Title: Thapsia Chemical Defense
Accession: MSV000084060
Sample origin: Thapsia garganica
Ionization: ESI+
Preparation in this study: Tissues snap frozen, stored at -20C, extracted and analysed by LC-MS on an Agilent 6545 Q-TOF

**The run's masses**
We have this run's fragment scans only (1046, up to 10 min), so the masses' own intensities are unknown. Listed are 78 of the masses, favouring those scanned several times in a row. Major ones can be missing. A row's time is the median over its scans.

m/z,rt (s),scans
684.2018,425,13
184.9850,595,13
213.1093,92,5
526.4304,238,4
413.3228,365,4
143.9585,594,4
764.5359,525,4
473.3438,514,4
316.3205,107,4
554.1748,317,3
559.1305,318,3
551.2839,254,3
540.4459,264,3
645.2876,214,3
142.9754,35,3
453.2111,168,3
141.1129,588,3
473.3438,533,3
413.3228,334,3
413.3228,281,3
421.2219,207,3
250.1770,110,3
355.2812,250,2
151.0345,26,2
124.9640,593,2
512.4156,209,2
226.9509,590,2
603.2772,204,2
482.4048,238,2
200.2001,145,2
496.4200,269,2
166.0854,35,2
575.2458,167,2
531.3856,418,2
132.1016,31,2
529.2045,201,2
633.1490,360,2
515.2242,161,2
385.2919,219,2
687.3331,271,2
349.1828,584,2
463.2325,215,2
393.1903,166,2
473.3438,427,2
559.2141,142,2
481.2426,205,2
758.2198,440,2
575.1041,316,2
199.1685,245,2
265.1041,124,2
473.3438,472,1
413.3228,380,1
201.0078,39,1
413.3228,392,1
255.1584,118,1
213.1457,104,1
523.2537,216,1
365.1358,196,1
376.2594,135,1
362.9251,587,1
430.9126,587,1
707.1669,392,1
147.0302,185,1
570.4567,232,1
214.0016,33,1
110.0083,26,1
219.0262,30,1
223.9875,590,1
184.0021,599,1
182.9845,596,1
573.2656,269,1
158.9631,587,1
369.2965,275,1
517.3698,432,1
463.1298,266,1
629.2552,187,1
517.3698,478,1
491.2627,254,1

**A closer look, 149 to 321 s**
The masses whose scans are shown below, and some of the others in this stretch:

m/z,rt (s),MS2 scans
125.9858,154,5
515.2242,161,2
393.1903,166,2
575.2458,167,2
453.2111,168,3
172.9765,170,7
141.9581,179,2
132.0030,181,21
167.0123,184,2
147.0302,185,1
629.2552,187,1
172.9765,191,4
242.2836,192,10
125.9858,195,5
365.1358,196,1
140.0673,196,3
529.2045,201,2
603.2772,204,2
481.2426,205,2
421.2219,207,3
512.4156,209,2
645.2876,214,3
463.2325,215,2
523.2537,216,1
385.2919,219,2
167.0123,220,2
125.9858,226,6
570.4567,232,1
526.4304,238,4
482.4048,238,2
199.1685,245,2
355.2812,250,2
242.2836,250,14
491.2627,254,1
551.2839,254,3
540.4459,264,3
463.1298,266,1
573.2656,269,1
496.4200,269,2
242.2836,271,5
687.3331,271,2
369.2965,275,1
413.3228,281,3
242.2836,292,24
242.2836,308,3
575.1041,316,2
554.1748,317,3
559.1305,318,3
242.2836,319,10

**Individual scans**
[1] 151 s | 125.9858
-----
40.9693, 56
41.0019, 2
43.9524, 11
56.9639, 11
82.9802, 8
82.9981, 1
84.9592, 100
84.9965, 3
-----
Reads as inorganic or metal-containing ion.

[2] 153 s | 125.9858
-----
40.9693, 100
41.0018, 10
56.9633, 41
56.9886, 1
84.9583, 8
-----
Reads as inorganic or metal-containing ion. A better scan would help confirm this.

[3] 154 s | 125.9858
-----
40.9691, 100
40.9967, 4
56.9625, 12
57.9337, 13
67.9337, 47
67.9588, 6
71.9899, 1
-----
Reads as inorganic or metal-containing ion.

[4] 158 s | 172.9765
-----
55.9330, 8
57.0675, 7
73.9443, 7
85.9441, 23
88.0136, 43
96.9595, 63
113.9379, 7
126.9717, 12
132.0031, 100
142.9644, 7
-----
Reads as inorganic or metal-containing ion.

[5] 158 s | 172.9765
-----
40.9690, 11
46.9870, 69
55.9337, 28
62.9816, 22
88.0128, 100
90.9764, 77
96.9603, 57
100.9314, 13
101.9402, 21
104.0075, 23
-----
Reads as inorganic or metal-containing ion.

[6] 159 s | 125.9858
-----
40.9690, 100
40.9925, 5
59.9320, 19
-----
Reads as inorganic or metal-containing ion. A better scan would help confirm this.

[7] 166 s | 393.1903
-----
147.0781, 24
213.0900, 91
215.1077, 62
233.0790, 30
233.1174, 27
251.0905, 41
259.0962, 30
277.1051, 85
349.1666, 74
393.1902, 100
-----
Ion C21H29O7+, likely [M+H]+ of C21H28O7; structure open.
Peak formulas, by exact mass: 393.1902 precursor | 277.1051 C15H17O5+ | 259.0962 C15H15O4+ | 251.0905 C13H15O5+ | 233.1174 C14H17O3+ | 233.0790 C13H13O4+ | 215.1077 C14H15O2+ | 213.0900 C14H13O2+

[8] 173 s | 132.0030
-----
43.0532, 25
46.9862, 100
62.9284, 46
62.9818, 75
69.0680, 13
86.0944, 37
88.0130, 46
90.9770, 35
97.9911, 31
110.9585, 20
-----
Reads as inorganic or metal-containing ion.

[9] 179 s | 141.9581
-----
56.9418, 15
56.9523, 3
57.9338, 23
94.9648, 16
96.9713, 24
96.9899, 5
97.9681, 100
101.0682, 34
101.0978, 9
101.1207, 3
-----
Reads as inorganic or metal-containing ion. A better scan would help confirm this.

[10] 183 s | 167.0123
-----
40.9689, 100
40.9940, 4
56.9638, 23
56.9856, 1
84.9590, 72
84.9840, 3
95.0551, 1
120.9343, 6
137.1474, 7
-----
Reads as inorganic or metal-containing ion.

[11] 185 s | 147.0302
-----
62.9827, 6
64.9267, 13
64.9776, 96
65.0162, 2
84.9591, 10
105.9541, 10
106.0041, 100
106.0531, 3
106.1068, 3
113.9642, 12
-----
Reads as inorganic or metal-containing ion.

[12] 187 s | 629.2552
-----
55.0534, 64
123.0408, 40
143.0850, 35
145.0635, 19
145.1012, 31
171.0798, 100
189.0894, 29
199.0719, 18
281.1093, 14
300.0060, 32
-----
Ion formula probably C31H42NaO12+.
Peak formulas, by exact mass: 199.0719 C11H12NaO2+ | 171.0798 C12H11O+ | 145.1012 C11H13+ | 145.0635 C10H9O+ | 143.0850 C11H11+ | 123.0408 C5H8NaO2+ | 55.0534 C4H7+
Possible structures for C31H42O12 [M+Na]+ (probability): Clerodendrin A, CCC(C)(OC(C)=O)C(=O)OC1C(O)CC2C(C)(C3CC4C=COC4O3)C(C)=CC(OC(C)=O)C2(COC(C)=O)C12CO2 0.38 | other 0.62

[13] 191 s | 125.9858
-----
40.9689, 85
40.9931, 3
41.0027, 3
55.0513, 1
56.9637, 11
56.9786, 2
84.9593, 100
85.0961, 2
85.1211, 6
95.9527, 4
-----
Reads as inorganic or metal-containing ion.

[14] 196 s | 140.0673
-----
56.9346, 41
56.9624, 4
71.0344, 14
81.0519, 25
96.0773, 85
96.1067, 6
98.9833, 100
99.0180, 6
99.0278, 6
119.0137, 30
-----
Ion formula probably C5H11NNaO2+. A better scan would help confirm this. Some main peaks are unassigned, so the spectrum may be mixed.

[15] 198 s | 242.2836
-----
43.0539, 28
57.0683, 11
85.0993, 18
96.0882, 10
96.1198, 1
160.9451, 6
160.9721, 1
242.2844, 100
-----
Ion formula C16H36N+; adduct and structure open. A better scan would help confirm this.

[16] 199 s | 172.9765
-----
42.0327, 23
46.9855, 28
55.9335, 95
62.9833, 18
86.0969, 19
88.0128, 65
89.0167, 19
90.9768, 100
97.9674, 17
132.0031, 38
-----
Reads as inorganic or metal-containing ion.

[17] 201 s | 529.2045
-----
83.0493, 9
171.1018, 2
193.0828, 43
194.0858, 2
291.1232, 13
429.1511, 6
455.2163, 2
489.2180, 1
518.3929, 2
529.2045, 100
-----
[M+Na]+ of C26H34O10, probably Neohelmanthicin A, CC=C(C)C(=O)OC(c1cc(OC)c2c(c1)OCO2)C(C)OC(=O)C(C)(O)C(C)OC(=O)C(C)=CC. Likely class: Benzodioxoles.
Peak formulas, by exact mass: 529.2045 precursor | 291.1232 C16H19O5+ | 193.0828 C9H14NaO3+ | 171.1018 C9H15O3+ | 83.0493 C5H7O+
Possible structures for C26H34O10 [M+Na]+ (probability): Neohelmanthicin A, CC=C(C)C(=O)OC(c1cc(OC)c2c(c1)OCO2)C(C)OC(=O)C(C)(O)C(C)OC(=O)C(C)=CC 0.71 | CC=C(C)C(=O)OC(c1cc(OC)c2c(c1)OCO2)C(C)OC(=O)C(C)(OC(=O)C(C)=CC)C(C)O 0.03 | other 0.26

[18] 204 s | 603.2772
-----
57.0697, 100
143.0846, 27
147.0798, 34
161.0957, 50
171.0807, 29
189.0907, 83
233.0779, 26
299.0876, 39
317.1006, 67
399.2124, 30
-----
Ion C30H44NaO11+, likely [M+Na]+ of C30H44O11; structure open.
Peak formulas, by exact mass: 399.2124 C22H32NaO5+ | 299.0876 C15H16NaO5+ | 233.0779 C11H14NaO4+ | 189.0907 C12H13O2+ | 171.0807 C12H11O+ | 161.0957 C11H13O+ | 147.0798 C10H11O+ | 143.0846 C11H11+ | 57.0697 C4H9+
Possible structures for C30H44O11 [M+Na]+ (probability): CC=C(C)C(=O)OC1C(C)=C2C(C1OC(=O)CCCCCCC)C(C)(OC(C)=O)CC(O)C1(O)C2OC(=O)C1(C)O 0.44 | CC=C(C)C(=O)OC1C(C)=C2C(C1OC(=O)CCCCCCC)C(C)(OC(C)=O)CC1OC(=O)C(C)(O)C1(O)C2O 0.07 | other 0.49

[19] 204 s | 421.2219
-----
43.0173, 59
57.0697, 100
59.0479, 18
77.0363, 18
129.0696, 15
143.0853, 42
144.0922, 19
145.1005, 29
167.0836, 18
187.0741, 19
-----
Ion formula probably C23H33O7+. A better scan would help confirm this.
Peak formulas, by exact mass: 187.0741 C12H11O2+ | 145.1005 C11H13+ | 144.0922 C11H12+• | 143.0853 C11H11+ | 129.0696 C10H9+ | 59.0479 C3H7O+ | 57.0697 C4H9+ | 43.0173 C2H3O+

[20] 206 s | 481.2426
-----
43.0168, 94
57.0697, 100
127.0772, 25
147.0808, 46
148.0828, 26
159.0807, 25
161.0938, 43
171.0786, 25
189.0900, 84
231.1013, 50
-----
Ion formula probably C25H37O9+.
Peak formulas, by exact mass: 231.1013 C14H15O3+ | 189.0900 C12H13O2+ | 159.0807 C11H11O+ | 147.0808 C10H11O+ | 57.0697 C4H9+ | 43.0168 C2H3O+

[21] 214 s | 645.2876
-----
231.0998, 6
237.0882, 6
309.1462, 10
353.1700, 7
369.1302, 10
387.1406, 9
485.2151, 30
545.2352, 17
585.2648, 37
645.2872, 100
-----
Tentatively thapsigargicin, CC=C(C)C(=O)OC1C(C)=C2C(C1OC(=O)CCCCC)C(C)(OC(C)=O)CC(OC(=O)CCC)C1(O)C2OC(=O)C1(C)O or a related isomer (C32H46O12, [M+Na]+). Likely class: Carboxylic acids and derivatives.
Peak formulas, by exact mass: 645.2872 precursor | 585.2648 C30H42NaO10+ (loss of C2H4O2) | 353.1700 C20H26NaO4+ | 237.0882 C14H14NaO2+
Possible structures for C32H46O12 [M+Na]+ (probability): thapsigargicin, CC=C(C)C(=O)OC1C(C)=C2C(C1OC(=O)CCCCC)C(C)(OC(C)=O)CC(OC(=O)CCC)C1(O)C2OC(=O)C1(C)O 0.43 | CC=C(C)C(=O)OC1C(C)=C2C(C1OC(=O)CCCCCCC)C(C)(OC(C)=O)CC(OC(C)=O)C1(O)C2OC(=O)C1(C)O 0.08 | CC=C(C)C(=O)OC1C(C)=C2C(C1OC(=O)CCCC)C(C)(OC(C)=O)CC(OC(=O)C(C)CC)C1(O)C2OC(=O)C1(C)O 0.05 | other 0.44

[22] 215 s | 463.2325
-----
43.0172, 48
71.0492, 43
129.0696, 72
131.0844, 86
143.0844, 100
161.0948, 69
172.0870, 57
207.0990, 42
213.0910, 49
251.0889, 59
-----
Ion formula probably C25H35O8+.
Peak formulas, by exact mass: 251.0889 C13H15O5+ | 213.0910 C14H13O2+ | 172.0870 C12H12O+• | 161.0948 C11H13O+ | 143.0844 C11H11+ | 131.0844 C10H11+ | 129.0696 C10H9+ | 71.0492 C4H7O+ | 43.0172 C2H3O+

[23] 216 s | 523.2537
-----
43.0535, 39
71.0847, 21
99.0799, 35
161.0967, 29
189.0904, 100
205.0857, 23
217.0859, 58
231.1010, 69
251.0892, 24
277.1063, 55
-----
Ion formula probably C27H39O10+.
Peak formulas, by exact mass: 277.1063 C15H17O5+ | 251.0892 C13H15O5+ | 231.1010 C14H15O3+ | 217.0859 C13H13O3+ | 205.0857 C12H13O3+ | 189.0904 C12H13O2+ | 161.0967 C11H13O+ | 99.0799 C6H11O+ | 71.0847 C5H11+ | 43.0535 C3H7+

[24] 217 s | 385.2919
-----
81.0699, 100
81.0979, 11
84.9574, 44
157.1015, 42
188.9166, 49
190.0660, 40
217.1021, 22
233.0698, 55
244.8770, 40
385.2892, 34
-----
Ion formula C20H42NaO5+; adduct and structure open. This ion alone may not settle the call. Some main peaks are unassigned, so the spectrum may be mixed.

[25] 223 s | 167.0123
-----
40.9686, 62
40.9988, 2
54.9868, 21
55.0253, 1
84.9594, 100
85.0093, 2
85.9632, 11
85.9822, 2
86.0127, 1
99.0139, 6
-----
Reads as inorganic or metal-containing ion.

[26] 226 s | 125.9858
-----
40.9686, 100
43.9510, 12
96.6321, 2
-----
Reads as inorganic or metal-containing ion. A better scan would help confirm this.

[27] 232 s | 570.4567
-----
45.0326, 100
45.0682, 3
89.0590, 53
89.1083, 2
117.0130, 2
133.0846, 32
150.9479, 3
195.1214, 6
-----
Ion formula probably C29H64NO9+. Likely class: Organooxygen compounds.
Peak formulas, by exact mass: 195.1214 C8H19O5+ | 133.0846 C6H13O3+ | 89.0590 C4H9O2+ | 45.0326 C2H5O+
Possible structures for C29H60O9 [M+NH4]+ (probability): CCCCCCCCCCCCCOCCOCCOCCOCCOCCOCCOCCOCCO 0.15 | CC(C)CCCCCCCCCCOCCOCCOCCOCCOCCOCCOCCOCCO 0.03 | other 0.82

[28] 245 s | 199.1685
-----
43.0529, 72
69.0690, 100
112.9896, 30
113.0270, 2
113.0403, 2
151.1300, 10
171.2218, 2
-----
Ion C12H23O2+, likely [M+H]+ of C12H22O2; structure open.
Peak formulas, by exact mass: 69.0690 C5H9+ | 43.0529 C3H7+
Possible structures for C12H22O2 [M+H]+ (probability): 5-Dodecanolide, CCCCCCCC1CCCC(=O)O1 0.33 | other 0.67

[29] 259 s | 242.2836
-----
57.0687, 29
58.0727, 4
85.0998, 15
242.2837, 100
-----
Ion formula C16H36N+; adduct and structure open. Likely class: Organonitrogen compounds.
Peak formulas, by exact mass: 242.2837 precursor | 85.0998 C6H13+ | 57.0687 C4H9+

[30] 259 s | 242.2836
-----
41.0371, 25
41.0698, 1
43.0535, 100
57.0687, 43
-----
Ion formula C16H36N+; adduct and structure open. Likely class: Organonitrogen compounds.
Peak formulas, by exact mass: 57.0687 C4H9+ | 43.0535 C3H7+

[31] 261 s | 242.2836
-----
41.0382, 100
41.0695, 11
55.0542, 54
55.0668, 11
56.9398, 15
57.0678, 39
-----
Ion formula C16H36N+; adduct and structure open. Likely class: Organonitrogen compounds.
Peak formulas, by exact mass: 55.0542 C4H7+ | 41.0382 C3H5+

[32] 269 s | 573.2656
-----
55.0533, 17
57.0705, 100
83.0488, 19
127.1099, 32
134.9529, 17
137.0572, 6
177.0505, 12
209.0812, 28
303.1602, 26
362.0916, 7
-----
[M+Na]+ of C29H42O10; best candidate, uncertain: Neohelmanthicin B, CC=C(C)C(=O)OC(c1cc(OC)c2c(c1)OCO2)C(C)OC(=O)C(C)(O)C(C)OC(=O)CCCCCCC.
Peak formulas, by exact mass: 303.1602 C18H23O4+ | 209.0812 C11H13O4+ | 177.0505 C8H10NaO3+ | 137.0572 C6H10NaO2+ | 83.0488 C5H7O+ | 57.0705 C4H9+ | 55.0533 C4H7+
Possible structures for C29H42O10 [M+Na]+ (probability): Neohelmanthicin B, CC=C(C)C(=O)OC(c1cc(OC)c2c(c1)OCO2)C(C)OC(=O)C(C)(O)C(C)OC(=O)CCCCCCC 0.63 | other 0.37

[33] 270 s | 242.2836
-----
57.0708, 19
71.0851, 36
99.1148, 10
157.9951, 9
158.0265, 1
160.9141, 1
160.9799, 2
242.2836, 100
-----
Ion formula C16H36N+; adduct and structure open. Likely class: Organonitrogen compounds.
Peak formulas, by exact mass: 242.2836 precursor | 71.0851 C5H11+ | 57.0708 C4H9+

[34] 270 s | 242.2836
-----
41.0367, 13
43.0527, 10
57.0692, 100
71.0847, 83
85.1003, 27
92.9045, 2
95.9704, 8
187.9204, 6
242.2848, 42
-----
Ion formula C16H36N+; adduct and structure open. Likely class: Organonitrogen compounds.
Peak formulas, by exact mass: 242.2848 precursor | 85.1003 C6H13+ | 71.0847 C5H11+ | 57.0692 C4H9+

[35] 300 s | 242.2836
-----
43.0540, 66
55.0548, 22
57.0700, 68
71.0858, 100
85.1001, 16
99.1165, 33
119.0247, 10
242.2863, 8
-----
Ion formula C16H36N+; adduct and structure open. Likely class: Organonitrogen compounds.
Peak formulas, by exact mass: 242.2863 precursor | 99.1165 C7H15+ | 85.1001 C6H13+ | 71.0858 C5H11+ | 57.0700 C4H9+ | 55.0548 C4H7+ | 43.0540 C3H7+

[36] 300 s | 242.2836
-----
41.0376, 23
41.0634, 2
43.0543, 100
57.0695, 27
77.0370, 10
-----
Ion formula C16H36N+; adduct and structure open. Likely class: Organonitrogen compounds.
Peak formulas, by exact mass: 57.0695 C4H9+ | 43.0543 C3H7+ | 41.0376 C3H5+

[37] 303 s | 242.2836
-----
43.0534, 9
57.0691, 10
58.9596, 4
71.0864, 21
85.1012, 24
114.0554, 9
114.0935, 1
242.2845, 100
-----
Ion formula C16H36N+; adduct and structure open. Likely class: Organonitrogen compounds.
Peak formulas, by exact mass: 242.2845 precursor | 85.1012 C6H13+ | 71.0864 C5H11+ | 57.0691 C4H9+ | 43.0534 C3H7+

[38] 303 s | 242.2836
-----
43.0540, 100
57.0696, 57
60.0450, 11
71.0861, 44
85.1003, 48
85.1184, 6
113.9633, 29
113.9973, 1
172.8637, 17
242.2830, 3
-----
Ion formula C16H36N+; adduct and structure open. Likely class: Organonitrogen compounds.
Peak formulas, by exact mass: 242.2830 precursor | 85.1003 C6H13+ | 71.0861 C5H11+ | 57.0696 C4H9+ | 43.0540 C3H7+

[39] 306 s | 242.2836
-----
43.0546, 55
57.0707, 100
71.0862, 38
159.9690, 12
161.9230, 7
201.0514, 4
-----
Ion formula C16H36N+; adduct and structure open. Likely class: Organonitrogen compounds.
Peak formulas, by exact mass: 71.0862 C5H11+ | 57.0707 C4H9+ | 43.0546 C3H7+

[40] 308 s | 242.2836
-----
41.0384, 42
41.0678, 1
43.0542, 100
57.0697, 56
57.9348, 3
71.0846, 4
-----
Ion formula C16H36N+; adduct and structure open. Likely class: Organonitrogen compounds.
Peak formulas, by exact mass: 71.0846 C5H11+ | 57.0697 C4H9+ | 43.0542 C3H7+ | 41.0384 C3H5+

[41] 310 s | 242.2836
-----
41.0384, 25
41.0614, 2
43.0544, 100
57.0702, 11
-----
Ion formula C16H36N+; adduct and structure open. Likely class: Organonitrogen compounds.
Peak formulas, by exact mass: 57.0702 C4H9+ | 43.0544 C3H7+ | 41.0384 C3H5+

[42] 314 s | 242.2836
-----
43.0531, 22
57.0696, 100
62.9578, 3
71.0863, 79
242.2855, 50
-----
Ion formula C16H36N+; adduct and structure open. Likely class: Organonitrogen compounds.
Peak formulas, by exact mass: 242.2855 precursor | 71.0863 C5H11+ | 57.0696 C4H9+ | 43.0531 C3H7+

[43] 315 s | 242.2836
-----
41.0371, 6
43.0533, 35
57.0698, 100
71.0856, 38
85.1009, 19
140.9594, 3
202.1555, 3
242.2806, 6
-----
Ion formula C16H36N+; adduct and structure open. Likely class: Organonitrogen compounds.
Peak formulas, by exact mass: 85.1009 C6H13+ | 71.0856 C5H11+ | 57.0698 C4H9+ | 43.0533 C3H7+

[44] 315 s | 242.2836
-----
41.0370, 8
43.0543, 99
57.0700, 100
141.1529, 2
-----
Ion formula C16H36N+; adduct and structure open. Likely class: Organonitrogen compounds.
Peak formulas, by exact mass: 57.0700 C4H9+ | 43.0543 C3H7+

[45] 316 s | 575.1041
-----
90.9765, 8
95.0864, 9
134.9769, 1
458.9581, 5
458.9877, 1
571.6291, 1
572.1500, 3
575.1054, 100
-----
The ion is best explained as C23H18F3N8O5S+.
Peak formulas, by exact mass: 575.1054 precursor | 95.0864 C7H11+

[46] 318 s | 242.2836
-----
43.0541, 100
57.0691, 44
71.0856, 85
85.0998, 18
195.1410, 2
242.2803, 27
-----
Ion formula C16H36N+; adduct and structure open. Likely class: Organonitrogen compounds.
Peak formulas, by exact mass: 85.0998 C6H13+ | 71.0856 C5H11+ | 57.0691 C4H9+ | 43.0541 C3H7+

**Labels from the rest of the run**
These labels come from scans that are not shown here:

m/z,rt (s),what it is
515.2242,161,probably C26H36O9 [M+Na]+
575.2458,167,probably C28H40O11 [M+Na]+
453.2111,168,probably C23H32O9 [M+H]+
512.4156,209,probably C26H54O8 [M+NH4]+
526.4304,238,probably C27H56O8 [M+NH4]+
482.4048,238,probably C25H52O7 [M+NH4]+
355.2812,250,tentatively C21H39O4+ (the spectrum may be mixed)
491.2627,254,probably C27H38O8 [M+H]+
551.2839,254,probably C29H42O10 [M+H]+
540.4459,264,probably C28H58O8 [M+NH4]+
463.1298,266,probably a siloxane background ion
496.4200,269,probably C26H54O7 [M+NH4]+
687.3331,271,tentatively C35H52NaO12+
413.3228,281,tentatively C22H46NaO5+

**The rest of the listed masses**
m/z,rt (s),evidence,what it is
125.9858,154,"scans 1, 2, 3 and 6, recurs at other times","probably an inorganic or metal-containing ion (perhaps background, or a peak's tail)"
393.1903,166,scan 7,probably C21H28O7 [M+H]+
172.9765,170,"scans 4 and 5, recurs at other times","probably an inorganic or metal-containing ion (perhaps background, or a peak's tail)"
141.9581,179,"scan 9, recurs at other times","probably an inorganic or metal-containing ion (perhaps background, or a peak's tail)"
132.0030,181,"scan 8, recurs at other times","probably an inorganic or metal-containing ion (perhaps background, or a peak's tail)"
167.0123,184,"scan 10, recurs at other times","probably an inorganic or metal-containing ion (perhaps background, or a peak's tail)"
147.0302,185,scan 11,probably an inorganic or metal-containing ion
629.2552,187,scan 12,tentatively C31H42NaO12+
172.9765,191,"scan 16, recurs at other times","probably an inorganic or metal-containing ion (perhaps background, or a peak's tail)"
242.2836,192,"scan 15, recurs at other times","probably C16H36N+ (perhaps background, or a peak's tail)"
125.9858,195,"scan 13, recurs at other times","probably an inorganic or metal-containing ion (perhaps background, or a peak's tail)"
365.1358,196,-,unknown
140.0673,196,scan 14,tentatively C5H11NNaO2+ (the spectrum may be mixed)
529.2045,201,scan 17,"likely Neohelmanthicin A, C26H34O10 [M+Na]+"
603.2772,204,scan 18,probably C30H44O11 [M+Na]+
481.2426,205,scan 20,tentatively C25H37O9+
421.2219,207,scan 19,tentatively C23H33O7+
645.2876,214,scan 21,"tentatively thapsigargicin or an isomer, C32H46O12 [M+Na]+"
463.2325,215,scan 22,tentatively C25H35O8+
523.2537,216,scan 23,tentatively C27H39O10+
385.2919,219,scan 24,probably C20H42NaO5+ (the spectrum may be mixed)
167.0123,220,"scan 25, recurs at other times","probably an inorganic or metal-containing ion (perhaps background, or a peak's tail)"
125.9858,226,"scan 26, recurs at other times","probably an inorganic or metal-containing ion (perhaps background, or a peak's tail)"
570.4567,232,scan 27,tentatively C29H64NO9+
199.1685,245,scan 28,probably C12H22O2 [M+H]+
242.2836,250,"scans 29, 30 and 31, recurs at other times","C16H36N+ (perhaps background, or a peak's tail)"
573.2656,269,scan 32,"tentatively Neohelmanthicin B, C29H42O10 [M+Na]+"
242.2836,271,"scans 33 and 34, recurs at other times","C16H36N+ (perhaps background, or a peak's tail)"
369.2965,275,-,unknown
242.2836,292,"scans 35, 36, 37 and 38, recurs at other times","C16H36N+ (perhaps background, or a peak's tail)"
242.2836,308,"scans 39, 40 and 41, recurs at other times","C16H36N+ (perhaps background, or a peak's tail)"
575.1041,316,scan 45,C23H18F3N8O5S+
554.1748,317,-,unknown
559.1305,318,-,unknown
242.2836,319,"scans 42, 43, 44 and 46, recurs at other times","C16H36N+ (perhaps background, or a peak's tail)"